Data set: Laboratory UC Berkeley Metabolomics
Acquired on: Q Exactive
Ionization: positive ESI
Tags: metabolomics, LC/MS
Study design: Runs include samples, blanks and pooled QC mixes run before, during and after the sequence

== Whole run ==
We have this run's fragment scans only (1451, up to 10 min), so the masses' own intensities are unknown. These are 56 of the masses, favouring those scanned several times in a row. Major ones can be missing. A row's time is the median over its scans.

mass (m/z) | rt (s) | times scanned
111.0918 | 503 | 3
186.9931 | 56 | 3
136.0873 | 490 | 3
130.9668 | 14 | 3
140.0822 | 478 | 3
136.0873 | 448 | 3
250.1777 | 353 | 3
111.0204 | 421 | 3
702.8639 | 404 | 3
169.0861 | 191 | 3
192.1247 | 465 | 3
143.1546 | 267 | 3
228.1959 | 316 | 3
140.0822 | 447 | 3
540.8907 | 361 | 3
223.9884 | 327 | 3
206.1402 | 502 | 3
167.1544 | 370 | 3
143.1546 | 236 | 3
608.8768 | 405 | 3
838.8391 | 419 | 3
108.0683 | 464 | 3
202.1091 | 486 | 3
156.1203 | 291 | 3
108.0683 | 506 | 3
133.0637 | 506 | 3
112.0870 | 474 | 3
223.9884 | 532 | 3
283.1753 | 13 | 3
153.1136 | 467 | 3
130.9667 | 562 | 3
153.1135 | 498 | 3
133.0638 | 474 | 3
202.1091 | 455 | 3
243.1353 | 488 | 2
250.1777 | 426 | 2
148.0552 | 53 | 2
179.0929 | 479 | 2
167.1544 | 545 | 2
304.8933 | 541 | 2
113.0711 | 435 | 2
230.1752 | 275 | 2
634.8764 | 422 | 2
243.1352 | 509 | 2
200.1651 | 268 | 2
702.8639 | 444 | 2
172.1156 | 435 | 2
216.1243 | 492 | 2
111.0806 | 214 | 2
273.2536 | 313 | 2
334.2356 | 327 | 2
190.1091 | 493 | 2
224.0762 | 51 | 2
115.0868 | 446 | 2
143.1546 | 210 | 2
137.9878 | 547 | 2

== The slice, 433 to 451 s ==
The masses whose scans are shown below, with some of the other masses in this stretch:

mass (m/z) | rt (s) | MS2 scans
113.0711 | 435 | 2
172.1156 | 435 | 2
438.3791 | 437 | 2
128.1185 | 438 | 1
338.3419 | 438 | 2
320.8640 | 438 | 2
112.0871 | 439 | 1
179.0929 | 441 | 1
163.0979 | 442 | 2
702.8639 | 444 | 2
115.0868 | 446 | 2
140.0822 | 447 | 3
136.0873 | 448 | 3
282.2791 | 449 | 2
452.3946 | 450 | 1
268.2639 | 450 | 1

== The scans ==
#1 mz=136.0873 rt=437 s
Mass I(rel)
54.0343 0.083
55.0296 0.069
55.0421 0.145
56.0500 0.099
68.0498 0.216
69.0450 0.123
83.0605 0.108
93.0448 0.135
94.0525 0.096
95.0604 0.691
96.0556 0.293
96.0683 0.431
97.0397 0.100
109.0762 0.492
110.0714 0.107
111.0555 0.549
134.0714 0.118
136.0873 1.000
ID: The ion is C7H10N3+.

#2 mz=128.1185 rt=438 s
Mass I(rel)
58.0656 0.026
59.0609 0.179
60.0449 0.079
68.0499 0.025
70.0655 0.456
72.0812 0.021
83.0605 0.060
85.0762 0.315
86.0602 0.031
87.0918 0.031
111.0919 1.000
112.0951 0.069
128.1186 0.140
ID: The ion is C6H14N3+.
Chance of each structure for C6H13N3 [M+H]+: 2-(2-methyl-4,5-dihydroimidazol-1-yl)ethanamine, CC1=NCCN1CCN, p=0.10; not listed, p=0.90

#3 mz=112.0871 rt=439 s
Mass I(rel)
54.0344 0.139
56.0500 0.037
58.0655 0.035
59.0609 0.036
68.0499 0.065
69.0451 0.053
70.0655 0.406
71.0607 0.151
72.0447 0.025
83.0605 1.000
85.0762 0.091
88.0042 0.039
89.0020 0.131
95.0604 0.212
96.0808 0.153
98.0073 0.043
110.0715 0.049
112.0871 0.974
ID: The ion is C5H10N3+.

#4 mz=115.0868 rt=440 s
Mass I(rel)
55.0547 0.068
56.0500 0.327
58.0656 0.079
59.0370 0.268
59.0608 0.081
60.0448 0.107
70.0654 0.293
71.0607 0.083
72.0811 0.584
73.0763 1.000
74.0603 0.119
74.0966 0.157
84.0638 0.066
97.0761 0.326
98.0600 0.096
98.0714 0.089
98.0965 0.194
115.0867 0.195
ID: Ion C5H11N2O+, likely [M+H]+ of C5H10N2O; structure open.
Chance of each structure for C5H10N2O [M+H]+: N'-prop-1-en-2-ylacetohydrazide, C=C(C)NNC(C)=O, p=0.08; N'-[(E)-prop-1-enyl]acetohydrazide, CC=CNNC(C)=O, p=0.06; not listed, p=0.86

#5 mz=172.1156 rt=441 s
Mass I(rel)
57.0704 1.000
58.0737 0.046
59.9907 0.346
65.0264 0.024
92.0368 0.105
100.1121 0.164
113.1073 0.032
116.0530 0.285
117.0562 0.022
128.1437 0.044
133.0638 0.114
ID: Ion C9H18NS+, likely [M+H]+ of C9H17NS; structure open. Likely class: Isothiocyanates.
Chance of each structure for C9H17NS [M+H]+: 2-isothiocyanato-2,4,4-trimethylpentane, CC(C)(C)CC(C)(C)N=C=S, p=0.11; CC(C)CCCCCN=C=S (in silico), p=0.05; 1-isothiocyanato-2,4,4-trimethylpentane, CC(CN=C=S)CC(C)(C)C, p=0.05; not listed, p=0.79

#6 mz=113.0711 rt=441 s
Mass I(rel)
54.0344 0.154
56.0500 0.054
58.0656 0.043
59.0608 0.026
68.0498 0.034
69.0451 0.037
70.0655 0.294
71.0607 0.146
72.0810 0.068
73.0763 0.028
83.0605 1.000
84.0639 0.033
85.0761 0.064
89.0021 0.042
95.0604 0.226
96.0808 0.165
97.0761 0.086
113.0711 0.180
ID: Ion C5H9N2O+, likely [M+H]+ of C5H8N2O; structure open.

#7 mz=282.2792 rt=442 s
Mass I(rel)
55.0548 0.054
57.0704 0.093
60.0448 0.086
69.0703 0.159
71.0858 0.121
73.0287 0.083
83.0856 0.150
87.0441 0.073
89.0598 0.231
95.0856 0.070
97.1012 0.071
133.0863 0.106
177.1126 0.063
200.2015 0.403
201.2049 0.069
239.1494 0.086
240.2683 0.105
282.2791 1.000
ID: The ion is C18H36NO+.

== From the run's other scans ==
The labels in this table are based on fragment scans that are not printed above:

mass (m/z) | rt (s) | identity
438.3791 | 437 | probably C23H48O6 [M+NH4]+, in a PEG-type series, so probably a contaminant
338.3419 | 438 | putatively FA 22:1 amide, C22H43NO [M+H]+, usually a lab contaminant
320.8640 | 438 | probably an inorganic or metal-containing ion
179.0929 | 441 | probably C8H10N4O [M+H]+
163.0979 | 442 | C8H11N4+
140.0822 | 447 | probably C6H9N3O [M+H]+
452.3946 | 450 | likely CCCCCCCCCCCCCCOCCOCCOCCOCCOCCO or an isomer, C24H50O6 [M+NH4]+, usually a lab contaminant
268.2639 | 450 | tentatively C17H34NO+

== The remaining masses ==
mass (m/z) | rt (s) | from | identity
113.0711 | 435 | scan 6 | probably C5H8N2O [M+H]+
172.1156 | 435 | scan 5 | probably C9H17NS [M+H]+
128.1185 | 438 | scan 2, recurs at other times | C6H14N3+ (perhaps background, or a peak's tail)
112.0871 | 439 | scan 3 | C5H10N3+
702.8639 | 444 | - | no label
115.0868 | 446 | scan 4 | probably C5H10N2O [M+H]+
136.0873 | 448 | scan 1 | C7H10N3+
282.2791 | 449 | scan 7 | C18H36NO+